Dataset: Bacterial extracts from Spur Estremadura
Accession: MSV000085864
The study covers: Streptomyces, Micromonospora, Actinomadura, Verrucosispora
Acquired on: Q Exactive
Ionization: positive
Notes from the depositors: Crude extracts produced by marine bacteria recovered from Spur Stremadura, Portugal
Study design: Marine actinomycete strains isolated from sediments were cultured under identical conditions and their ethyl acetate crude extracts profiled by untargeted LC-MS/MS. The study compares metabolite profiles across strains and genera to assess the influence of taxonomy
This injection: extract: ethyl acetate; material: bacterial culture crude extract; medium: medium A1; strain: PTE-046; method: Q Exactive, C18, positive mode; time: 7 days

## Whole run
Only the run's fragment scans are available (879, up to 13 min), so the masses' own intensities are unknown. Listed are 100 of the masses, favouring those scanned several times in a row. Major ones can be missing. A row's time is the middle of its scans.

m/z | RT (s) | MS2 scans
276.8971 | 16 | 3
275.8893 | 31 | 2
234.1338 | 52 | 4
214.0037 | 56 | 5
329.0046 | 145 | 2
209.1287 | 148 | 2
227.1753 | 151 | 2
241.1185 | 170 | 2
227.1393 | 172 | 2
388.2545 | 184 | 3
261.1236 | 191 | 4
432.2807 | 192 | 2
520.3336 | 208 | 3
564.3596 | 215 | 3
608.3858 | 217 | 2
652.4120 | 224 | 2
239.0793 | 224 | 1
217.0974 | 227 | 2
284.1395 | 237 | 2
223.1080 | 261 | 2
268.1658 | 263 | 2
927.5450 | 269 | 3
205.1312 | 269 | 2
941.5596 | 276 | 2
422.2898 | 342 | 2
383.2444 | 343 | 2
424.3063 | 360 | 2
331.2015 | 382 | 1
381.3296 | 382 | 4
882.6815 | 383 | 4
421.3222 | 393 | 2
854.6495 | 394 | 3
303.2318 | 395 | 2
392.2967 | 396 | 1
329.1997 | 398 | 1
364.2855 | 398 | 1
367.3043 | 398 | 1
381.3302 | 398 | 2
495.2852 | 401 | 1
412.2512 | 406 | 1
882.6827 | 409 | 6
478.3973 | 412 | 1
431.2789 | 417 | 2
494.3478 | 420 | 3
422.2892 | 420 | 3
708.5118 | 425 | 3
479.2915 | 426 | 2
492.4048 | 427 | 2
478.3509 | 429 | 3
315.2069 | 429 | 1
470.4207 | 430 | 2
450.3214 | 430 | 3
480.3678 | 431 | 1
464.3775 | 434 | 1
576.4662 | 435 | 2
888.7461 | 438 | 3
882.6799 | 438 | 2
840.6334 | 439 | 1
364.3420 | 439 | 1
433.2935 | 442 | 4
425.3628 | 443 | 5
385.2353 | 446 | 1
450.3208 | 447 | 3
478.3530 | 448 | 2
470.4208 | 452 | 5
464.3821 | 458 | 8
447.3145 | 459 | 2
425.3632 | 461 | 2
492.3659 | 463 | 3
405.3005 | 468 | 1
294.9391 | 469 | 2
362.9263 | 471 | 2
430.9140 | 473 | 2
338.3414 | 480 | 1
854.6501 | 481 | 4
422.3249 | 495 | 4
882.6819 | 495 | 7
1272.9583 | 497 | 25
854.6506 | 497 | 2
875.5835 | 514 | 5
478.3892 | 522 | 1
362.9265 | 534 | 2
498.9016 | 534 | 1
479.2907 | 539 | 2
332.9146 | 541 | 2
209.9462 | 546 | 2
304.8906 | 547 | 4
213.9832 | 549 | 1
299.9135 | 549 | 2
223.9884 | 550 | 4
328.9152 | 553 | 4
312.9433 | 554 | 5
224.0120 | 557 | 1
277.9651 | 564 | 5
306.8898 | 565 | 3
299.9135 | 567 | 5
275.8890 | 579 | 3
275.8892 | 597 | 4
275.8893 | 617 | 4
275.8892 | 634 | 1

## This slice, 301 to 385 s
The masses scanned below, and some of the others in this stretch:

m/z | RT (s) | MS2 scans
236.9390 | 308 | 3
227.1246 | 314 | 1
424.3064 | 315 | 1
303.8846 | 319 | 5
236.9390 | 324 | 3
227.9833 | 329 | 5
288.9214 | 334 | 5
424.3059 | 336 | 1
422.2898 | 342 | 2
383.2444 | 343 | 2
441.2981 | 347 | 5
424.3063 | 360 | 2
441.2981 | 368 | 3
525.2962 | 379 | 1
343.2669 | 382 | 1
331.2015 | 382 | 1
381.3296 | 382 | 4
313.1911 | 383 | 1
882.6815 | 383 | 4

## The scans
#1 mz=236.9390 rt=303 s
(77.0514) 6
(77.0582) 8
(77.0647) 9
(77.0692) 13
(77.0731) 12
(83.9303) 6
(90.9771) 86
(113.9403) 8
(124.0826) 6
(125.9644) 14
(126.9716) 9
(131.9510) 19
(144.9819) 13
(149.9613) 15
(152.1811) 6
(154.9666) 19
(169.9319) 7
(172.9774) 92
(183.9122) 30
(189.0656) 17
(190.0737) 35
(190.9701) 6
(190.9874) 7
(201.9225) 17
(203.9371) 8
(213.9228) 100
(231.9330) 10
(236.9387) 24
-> Likely inorganic or metal-containing ion. Confidence 0.80.

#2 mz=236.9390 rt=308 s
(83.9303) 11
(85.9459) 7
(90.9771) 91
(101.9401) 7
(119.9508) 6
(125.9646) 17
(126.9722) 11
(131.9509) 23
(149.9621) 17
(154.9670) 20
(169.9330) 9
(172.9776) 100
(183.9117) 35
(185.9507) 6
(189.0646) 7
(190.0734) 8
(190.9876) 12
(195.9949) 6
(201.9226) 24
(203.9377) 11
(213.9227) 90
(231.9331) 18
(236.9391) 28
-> Likely inorganic or metal-containing ion. Confidence 0.80.

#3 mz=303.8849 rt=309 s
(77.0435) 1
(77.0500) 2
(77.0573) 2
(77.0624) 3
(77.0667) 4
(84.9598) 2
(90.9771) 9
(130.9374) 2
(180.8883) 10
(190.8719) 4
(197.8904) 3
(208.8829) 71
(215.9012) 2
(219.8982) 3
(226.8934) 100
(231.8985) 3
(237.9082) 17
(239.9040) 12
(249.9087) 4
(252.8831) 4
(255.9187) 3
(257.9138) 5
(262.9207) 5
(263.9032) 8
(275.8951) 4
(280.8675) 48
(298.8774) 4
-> Likely inorganic or metal-containing ion. Confidence 0.80.

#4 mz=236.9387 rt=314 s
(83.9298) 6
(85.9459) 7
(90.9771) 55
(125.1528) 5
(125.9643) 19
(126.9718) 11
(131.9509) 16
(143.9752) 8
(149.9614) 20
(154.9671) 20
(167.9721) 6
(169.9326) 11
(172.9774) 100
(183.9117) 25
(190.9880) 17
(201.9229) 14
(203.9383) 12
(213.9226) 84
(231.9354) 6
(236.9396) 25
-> Likely inorganic or metal-containing ion. Confidence 0.80.

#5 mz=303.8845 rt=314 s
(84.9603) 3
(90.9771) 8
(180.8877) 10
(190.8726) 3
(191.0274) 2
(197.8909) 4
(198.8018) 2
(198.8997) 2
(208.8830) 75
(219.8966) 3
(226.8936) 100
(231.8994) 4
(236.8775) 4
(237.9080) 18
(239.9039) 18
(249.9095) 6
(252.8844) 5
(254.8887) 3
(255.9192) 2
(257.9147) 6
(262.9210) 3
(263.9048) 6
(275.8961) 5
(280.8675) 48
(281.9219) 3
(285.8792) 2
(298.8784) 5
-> Likely inorganic or metal-containing ion. Confidence 0.80.

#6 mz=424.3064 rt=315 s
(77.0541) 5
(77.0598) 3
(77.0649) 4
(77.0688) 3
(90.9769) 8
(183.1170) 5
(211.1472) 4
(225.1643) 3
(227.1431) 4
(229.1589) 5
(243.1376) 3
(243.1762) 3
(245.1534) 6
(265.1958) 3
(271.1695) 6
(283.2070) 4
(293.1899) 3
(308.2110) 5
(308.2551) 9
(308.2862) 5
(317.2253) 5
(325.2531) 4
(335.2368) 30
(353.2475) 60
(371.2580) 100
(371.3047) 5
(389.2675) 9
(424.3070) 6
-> [M+NH4]+ of C24H38O5; best candidate, uncertain: 3-alpha-7-beta-12-keto, CC(CCC(=O)O)C1CCC2C3C(O)CC4CC(O)CCC4(C)C3CC(=O)C12C. Confidence 0.56. Class: Steroids and steroid derivatives.
Peak formulas, by exact mass: 183.1170 = C14H15+; 229.1589 = C16H21O+; 325.2531 = C23H33O+; 335.2368 = C24H31O+; 353.2475 = C24H33O2+; 371.2580 = C24H35O3+ loss of 2 H2O + NH3; 424.3070 = C24H42NO5+ precursor
Candidates for C24H38O5 [M+NH4]+, with the chance of each: 3-alpha-7-beta-12-keto, CC(CCC(=O)O)C1CCC2C3C(O)CC4CC(O)CCC4(C)C3CC(=O)C12C 0.56; 7-Ketodeoxycholic acid, CC(CCC(=O)O)C1CCC2C3C(=O)CC4CC(O)CCC4(C)C3CC(O)C12C 0.09; 3beta,7alpha,12alpha-Trihydroxychol-5-en-24-oic Acid, CC(CCC(=O)O)C1CCC2C3C(O)C=C4CC(O)CCC4(C)C3CC(O)C12C 0.07; 3-Dehydrocholic acid, CC(CCC(=O)O)C1CCC2C3C(O)CC4CC(=O)CCC4(C)C3CC(O)C12C 0.04; something else 0.24

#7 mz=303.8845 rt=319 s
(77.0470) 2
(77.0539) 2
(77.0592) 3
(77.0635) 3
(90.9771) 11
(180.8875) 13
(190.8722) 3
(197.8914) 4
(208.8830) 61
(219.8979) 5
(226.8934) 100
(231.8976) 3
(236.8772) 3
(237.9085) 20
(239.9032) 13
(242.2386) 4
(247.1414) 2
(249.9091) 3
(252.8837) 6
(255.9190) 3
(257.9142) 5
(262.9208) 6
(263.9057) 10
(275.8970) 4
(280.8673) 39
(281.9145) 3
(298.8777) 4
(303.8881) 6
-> Likely inorganic or metal-containing ion. Confidence 0.80.

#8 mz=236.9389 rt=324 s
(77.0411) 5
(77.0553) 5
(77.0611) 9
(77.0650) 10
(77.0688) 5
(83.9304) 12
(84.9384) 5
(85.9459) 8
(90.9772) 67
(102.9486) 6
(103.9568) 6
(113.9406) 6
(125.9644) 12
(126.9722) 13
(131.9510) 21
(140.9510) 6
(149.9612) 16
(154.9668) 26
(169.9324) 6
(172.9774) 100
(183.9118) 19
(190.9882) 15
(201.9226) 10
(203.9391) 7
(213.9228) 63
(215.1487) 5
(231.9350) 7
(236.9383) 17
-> Likely inorganic or metal-containing ion. Confidence 0.80.

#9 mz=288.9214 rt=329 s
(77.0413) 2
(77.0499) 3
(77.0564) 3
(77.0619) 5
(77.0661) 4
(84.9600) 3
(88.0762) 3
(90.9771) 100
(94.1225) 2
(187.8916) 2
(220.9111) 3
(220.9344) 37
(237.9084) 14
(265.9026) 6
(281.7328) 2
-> Likely inorganic or metal-containing ion. Confidence 0.80.

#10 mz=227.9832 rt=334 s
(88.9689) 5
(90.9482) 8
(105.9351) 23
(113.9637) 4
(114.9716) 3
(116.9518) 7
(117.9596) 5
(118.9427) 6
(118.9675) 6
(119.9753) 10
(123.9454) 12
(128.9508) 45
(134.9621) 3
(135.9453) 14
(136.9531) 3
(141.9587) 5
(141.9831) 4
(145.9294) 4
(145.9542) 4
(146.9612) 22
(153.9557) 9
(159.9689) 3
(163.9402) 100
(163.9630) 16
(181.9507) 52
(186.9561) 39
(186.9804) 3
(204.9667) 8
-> Likely inorganic or metal-containing ion. Confidence 0.80.

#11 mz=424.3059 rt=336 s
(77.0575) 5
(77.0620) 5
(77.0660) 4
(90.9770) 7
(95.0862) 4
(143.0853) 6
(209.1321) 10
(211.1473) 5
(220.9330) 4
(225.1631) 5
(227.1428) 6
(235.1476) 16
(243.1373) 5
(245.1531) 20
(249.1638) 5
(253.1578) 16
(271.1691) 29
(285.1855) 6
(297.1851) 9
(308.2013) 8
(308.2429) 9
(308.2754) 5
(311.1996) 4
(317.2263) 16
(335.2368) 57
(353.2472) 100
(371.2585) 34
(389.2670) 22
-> [M+NH4]+ of C24H38O5; best candidate, uncertain: 7-Ketodeoxycholic acid, CC(CCC(=O)O)C1CCC2C3C(=O)CC4CC(O)CCC4(C)C3CC(O)C12C. Confidence 0.64.
Peak formulas, by exact mass: 143.0853 = C11H11+; 209.1321 = C16H17+; 227.1428 = C16H19O+; 308.2013 = C21H26NO+; 308.2429 = C15H34NO5+; 335.2368 = C24H31O+; 353.2472 = C24H33O2+; 371.2585 = C24H35O3+ loss of 2 H2O + NH3
Candidates for C24H38O5 [M+NH4]+, with the chance of each: 7-Ketodeoxycholic acid, CC(CCC(=O)O)C1CCC2C3C(=O)CC4CC(O)CCC4(C)C3CC(O)C12C 0.64; something else 0.36

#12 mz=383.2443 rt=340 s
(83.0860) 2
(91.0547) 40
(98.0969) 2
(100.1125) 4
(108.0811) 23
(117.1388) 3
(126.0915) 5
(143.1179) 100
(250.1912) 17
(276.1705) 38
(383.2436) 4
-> Likely 1-benzyl-3-[6-(benzylcarbamoylamino)hexyl]urea, O=C(NCCCCCCNC(=O)NCc1ccccc1)NCc1ccccc1 (C22H30N4O2, [M+H]+). Confidence 0.74. Class: Benzene and substituted derivatives.
Peak formulas, by exact mass: 91.0547 = C7H7+ benzyl/tropylium; 108.0811 = C7H10N+ (piece *NCc1ccccc1); 126.0915 = C7H12NO+; 143.1179 = C7H15N2O+; 250.1912 = C14H24N3O+ (piece *NCCCCCCNC(=O)NCc1ccccc1); 276.1705 = C15H22N3O2+ (piece *C(=O)NCCCCCCNC(=O)NCc1ccccc1); 383.2436 = C22H31N4O2+ precursor
Candidates for C22H30N4O2 [M+H]+, with the chance of each: 1-benzyl-3-[6-(benzylcarbamoylamino)hexyl]urea, O=C(NCCCCCCNC(=O)NCc1ccccc1)NCc1ccccc1 0.74; something else 0.26

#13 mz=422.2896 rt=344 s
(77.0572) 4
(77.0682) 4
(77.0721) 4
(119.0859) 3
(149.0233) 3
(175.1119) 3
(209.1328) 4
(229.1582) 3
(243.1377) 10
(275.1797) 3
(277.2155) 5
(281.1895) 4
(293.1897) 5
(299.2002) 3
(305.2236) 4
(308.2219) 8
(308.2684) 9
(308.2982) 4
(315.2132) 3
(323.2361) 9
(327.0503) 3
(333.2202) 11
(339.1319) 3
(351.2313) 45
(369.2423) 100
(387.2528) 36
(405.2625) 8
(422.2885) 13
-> Tentative composition C24H40NO5+. This ion alone may not settle the call. Confidence 0.84.
Peak formulas, by exact mass: 293.1897 = C21H25O+; 308.2219 = C18H30NO3+; 351.2313 = C24H31O2+; 369.2423 = C24H33O3+ loss of 2 H2O + NH3; 387.2528 = C24H35O4+ loss of H2O + NH3; 422.2885 = C24H40NO5+ precursor

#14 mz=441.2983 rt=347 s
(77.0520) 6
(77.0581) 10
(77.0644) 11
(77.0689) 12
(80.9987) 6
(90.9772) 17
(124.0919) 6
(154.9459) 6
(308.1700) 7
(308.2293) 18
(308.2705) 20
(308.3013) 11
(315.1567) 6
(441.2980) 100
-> Tentative composition C26H42NaO4+. A better scan would help confirm this.

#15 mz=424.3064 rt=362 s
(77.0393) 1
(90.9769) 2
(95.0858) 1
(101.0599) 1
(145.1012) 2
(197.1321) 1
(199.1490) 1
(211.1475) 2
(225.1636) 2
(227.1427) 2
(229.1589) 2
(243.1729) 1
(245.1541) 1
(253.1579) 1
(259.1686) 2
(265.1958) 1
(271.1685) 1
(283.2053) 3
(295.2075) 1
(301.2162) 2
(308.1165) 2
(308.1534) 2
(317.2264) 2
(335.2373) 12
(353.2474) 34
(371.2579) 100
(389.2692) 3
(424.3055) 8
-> [M+NH4]+ of C24H38O5; probably 3-Dehydrocholic acid, CC(CCC(=O)O)C1CCC2C3C(O)CC4CC(=O)CCC4(C)C3CC(O)C12C or a near isomer. Confidence 0.87.
Peak formulas, by exact mass: 335.2373 = C24H31O+; 353.2474 = C24H33O2+; 371.2579 = C24H35O3+ loss of 2 H2O + NH3; 424.3055 = C24H42NO5+ precursor
Candidates for C24H38O5 [M+NH4]+, with the chance of each: 3-Dehydrocholic acid, CC(CCC(=O)O)C1CCC2C3C(O)CC4CC(=O)CCC4(C)C3CC(O)C12C 0.29; something else 0.71

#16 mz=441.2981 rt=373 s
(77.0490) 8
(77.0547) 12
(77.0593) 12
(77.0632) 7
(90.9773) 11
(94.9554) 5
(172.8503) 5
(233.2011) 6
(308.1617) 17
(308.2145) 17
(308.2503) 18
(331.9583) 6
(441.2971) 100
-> Tentative composition C26H42NaO4+. A better scan would help confirm this.

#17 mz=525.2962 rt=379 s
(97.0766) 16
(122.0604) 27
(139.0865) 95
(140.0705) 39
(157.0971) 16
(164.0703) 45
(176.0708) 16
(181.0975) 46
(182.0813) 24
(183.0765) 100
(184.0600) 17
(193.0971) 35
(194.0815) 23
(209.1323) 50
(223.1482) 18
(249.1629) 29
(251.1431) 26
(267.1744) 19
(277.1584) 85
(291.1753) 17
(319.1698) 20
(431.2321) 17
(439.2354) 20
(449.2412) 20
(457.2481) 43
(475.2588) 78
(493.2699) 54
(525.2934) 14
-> C30H41N2O6+; most likely C30H40N2O6 as [M+H]+. No structure assigned. Confidence 0.85.
Peak formulas, by exact mass: 97.0766 = C5H9N2+; 122.0604 = C7H8NO+; 139.0865 = C7H11N2O+; 140.0705 = C7H10NO2+; 157.0971 = C7H13N2O2+; 164.0703 = C9H10NO2+; 176.0708 = C10H10NO2+; 181.0975 = C9H13N2O2+; 182.0813 = C9H12NO3+; 183.0765 = C8H11N2O3+; 184.0600 = C8H10NO4+; 193.0971 = C10H13N2O2+; 194.0815 = C10H12NO3+; 209.1323 = C16H17+; 223.1482 = C17H19+; 251.1431 = C18H19O+; 267.1744 = C19H23O+; 277.1584 = C20H21O+; 291.1753 = C21H23O+; 319.1698 = C22H23O2+; 439.2354 = C26H33NO5+•; 457.2481 = C29H33N2O3+; 475.2588 = C29H35N2O4+; 493.2699 = C29H37N2O5+ loss of CH4O; 525.2934 = C30H41N2O6+ precursor
Candidates for C30H40N2O6 [M+H]+, with the chance of each: Ikarugamycin epoxide, COC(C)C1C(C)CC2C3CC4C=CC(=O)C5=C(O)C(CCCNC(=O)C=CCC4C2C2OC2C31)NC5=O 0.11; COC(C)C1C(C)CC2C3CC4C=CC(=O)C56CC(CCNC(=O)C=CCC4C3C3OC3C21)C(NC5=O)O6 0.08; COC(C)C1C(C)CC2C3CC4C=CC(=O)C5=C(O)C(CCCNC(=O)C=CCC4C3C3OC3C21)NC5=O (in silico) 0.05; something else 0.76

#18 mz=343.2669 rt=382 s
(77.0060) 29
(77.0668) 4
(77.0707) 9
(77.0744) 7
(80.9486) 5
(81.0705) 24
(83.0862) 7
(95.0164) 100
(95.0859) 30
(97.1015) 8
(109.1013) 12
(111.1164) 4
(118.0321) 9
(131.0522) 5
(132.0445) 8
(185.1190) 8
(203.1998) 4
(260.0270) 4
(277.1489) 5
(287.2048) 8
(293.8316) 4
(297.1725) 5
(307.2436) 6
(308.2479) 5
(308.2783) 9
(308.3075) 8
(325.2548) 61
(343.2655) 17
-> C20H39O2S+; most likely C20H38O2S as [M+H]+. No structure assigned. Confidence 0.73.
Peak formulas, by exact mass: 77.0060 = C2H5OS+; 81.0705 = C6H9+; 83.0862 = C6H11+; 95.0164 = C2H7O2S+; 95.0859 = C7H11+; 97.1015 = C7H13+; 109.1013 = C8H13+; 131.0522 = C6H11OS+; 287.2048 = C16H31O2S+ loss of C4H8; 343.2655 = C20H39O2S+ precursor
Candidates for C20H38O2S [M+H]+, with the chance of each: CCCCCC=CCC=CCCCCCCCCS(=O)CCO (in silico) 0.18; something else 0.82

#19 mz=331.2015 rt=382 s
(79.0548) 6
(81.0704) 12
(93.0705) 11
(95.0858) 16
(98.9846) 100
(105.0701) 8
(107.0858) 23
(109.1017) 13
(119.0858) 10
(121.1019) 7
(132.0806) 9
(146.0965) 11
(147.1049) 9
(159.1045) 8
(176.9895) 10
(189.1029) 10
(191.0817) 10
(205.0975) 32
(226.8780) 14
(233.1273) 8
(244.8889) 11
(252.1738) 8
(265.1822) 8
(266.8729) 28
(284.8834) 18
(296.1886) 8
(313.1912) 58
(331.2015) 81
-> Neutral losses: H2O to 313.1912. By mass alone: 146.0965 C10H12N+, 132.0806 C9H10N+, 121.1019 C9H13+, 119.0858 C9H11+, 109.1017 C8H13+, 107.0858 C8H11+, 105.0701 C8H9+, 95.0858 C7H11+, 93.0705 C7H9+, 81.0704 C6H9+, 79.0548 C6H7+. No confident formula. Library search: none.

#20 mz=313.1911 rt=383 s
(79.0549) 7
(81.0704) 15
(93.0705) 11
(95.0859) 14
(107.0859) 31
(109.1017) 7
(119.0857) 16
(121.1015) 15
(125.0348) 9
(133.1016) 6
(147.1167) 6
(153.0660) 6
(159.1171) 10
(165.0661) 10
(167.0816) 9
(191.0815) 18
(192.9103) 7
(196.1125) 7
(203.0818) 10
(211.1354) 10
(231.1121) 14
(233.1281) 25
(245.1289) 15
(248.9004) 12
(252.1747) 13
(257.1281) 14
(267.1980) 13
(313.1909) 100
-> Tentative composition C19H25N2O2+. Confidence 0.54.
Peak formulas, by exact mass: 79.0549 = C6H7+; 81.0704 = C6H9+; 93.0705 = C7H9+; 95.0859 = C7H11+; 107.0859 = C8H11+; 109.1017 = C8H13+; 119.0857 = C9H11+; 121.1015 = C9H13+; 125.0348 = C5H5N2O2+; 133.1016 = C10H13+; 147.1167 = C11H15+; 153.0660 = C7H9N2O2+; 159.1171 = C12H15+; 165.0661 = C8H9N2O2+; 167.0816 = C8H11N2O2+; 191.0815 = C10H11N2O2+; 196.1125 = C14H14N+; 203.0818 = C11H11N2O2+; 211.1354 = C15H17N+•; 233.1281 = C13H17N2O2+ loss of C6H8; 245.1289 = C14H17N2O2+ loss of C5H8; 252.1747 = C18H22N+ loss of CH3NO2; 257.1281 = C15H17N2O2+ loss of C4H8; 313.1909 = C19H25N2O2+ precursor

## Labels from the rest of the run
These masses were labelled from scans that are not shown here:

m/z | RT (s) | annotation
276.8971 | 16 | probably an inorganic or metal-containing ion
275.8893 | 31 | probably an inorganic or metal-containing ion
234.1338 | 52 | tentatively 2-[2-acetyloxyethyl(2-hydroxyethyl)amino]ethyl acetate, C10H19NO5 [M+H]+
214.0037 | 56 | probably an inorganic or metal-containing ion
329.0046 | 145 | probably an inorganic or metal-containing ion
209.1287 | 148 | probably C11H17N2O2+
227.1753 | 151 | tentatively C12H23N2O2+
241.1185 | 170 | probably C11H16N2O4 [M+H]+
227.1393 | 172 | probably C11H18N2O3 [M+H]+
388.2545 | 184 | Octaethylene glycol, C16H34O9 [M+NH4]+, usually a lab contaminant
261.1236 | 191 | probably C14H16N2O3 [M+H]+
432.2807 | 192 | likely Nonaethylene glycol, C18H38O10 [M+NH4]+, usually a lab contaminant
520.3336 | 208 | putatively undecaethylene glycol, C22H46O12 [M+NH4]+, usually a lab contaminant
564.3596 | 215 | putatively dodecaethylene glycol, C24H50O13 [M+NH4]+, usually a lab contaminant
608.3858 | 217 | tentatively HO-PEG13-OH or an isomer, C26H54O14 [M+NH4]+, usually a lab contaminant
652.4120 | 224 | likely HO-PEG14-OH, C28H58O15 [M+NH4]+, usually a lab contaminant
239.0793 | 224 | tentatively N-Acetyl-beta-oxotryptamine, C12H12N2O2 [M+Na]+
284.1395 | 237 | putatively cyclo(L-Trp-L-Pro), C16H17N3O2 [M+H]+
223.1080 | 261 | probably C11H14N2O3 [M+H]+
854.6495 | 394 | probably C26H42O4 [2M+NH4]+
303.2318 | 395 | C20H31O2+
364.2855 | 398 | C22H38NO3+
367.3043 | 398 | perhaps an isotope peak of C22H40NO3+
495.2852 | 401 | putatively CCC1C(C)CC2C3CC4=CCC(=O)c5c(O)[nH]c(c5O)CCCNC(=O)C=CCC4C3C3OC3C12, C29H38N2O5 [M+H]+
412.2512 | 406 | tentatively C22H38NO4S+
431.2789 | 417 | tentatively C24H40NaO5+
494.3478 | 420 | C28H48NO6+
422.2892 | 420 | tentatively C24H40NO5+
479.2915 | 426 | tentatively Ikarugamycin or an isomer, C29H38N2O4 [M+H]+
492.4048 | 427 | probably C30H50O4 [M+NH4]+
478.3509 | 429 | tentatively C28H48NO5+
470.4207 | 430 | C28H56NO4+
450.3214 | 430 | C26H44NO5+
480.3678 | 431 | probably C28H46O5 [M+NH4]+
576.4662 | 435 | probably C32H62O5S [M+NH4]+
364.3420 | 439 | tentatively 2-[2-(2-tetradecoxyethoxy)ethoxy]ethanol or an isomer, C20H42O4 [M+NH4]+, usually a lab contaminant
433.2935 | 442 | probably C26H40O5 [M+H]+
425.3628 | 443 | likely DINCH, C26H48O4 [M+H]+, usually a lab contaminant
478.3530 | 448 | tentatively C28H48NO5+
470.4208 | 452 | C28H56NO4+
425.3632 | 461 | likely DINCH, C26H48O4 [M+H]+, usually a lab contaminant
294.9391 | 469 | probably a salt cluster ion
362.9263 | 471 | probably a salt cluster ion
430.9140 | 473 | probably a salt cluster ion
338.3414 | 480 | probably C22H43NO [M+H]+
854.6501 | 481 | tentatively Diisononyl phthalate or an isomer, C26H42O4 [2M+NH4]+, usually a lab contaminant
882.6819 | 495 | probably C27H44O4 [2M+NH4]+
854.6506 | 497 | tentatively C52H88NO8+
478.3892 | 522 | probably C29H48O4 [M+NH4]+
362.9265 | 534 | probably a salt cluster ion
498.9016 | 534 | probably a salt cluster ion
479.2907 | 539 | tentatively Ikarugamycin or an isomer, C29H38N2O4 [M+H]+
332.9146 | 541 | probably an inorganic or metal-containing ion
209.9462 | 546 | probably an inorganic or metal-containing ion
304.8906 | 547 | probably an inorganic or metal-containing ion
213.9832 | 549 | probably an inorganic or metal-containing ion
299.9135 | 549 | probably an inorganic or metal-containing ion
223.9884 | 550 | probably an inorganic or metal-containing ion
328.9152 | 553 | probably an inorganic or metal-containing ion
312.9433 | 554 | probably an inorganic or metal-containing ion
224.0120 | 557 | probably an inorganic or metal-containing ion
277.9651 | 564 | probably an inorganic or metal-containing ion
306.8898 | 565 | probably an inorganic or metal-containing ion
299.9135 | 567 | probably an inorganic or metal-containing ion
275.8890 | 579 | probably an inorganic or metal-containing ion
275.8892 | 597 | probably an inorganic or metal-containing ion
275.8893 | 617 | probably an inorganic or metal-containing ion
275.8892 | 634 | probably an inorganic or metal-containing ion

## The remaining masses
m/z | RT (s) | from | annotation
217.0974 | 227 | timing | probably [M+H]+ of the molecule that gives 239.0793 (tentatively N-Acetyl-beta-oxotryptamine)
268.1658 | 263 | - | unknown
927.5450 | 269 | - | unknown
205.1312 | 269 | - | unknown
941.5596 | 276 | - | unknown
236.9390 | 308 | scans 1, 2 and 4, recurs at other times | probably an inorganic or metal-containing ion (perhaps background, or a peak's tail)
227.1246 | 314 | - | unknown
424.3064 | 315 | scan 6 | tentatively 3-alpha-7-beta-12-keto, C24H38O5 [M+NH4]+
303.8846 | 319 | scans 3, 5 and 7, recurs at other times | probably an inorganic or metal-containing ion (perhaps background, or a peak's tail)
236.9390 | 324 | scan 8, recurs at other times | probably an inorganic or metal-containing ion (perhaps background, or a peak's tail)
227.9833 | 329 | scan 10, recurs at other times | probably an inorganic or metal-containing ion (perhaps background, or a peak's tail)
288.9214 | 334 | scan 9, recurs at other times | probably an inorganic or metal-containing ion (perhaps background, or a peak's tail)
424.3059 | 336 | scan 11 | tentatively 7-Ketodeoxycholic acid, C24H38O5 [M+NH4]+
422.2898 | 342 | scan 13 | tentatively C24H40NO5+
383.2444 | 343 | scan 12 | likely 1-benzyl-3-[6-(benzylcarbamoylamino)hexyl]urea, C22H30N4O2 [M+H]+, usually a lab contaminant
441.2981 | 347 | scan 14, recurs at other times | tentatively C26H42NaO4+ (perhaps background, or a peak's tail)
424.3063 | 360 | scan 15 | likely 3-Dehydrocholic acid or an isomer, C24H38O5 [M+NH4]+
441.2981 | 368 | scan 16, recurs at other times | tentatively C26H42NaO4+ (perhaps background, or a peak's tail)
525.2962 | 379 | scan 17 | probably C30H40N2O6 [M+H]+
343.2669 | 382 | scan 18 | probably C20H38O2S [M+H]+
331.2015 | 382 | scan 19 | unknown
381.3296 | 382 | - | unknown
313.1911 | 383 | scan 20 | tentatively C19H25N2O2+
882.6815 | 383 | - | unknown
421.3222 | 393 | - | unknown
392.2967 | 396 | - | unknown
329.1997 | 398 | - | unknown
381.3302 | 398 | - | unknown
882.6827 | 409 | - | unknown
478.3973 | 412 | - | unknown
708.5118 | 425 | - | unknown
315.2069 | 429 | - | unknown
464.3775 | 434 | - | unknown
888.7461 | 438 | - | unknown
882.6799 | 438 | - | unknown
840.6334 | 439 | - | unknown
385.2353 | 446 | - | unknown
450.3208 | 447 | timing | probably [M+NH4]+ of the molecule that gives 433.2935 (C26H40O5)
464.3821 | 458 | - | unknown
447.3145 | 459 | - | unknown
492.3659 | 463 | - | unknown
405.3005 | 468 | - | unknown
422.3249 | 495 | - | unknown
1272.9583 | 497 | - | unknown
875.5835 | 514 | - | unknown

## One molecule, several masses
- At 224 s, 2 masses probably come from one molecule, tentatively N-Acetyl-beta-oxotryptamine (C12H12N2O2): 239.0793 [M+Na]+ and 217.0974 [M+H]+.
- At 442 s, 2 masses probably come from one molecule, C26H40O5: 433.2935 [M+H]+ and 450.3208 [M+NH4]+.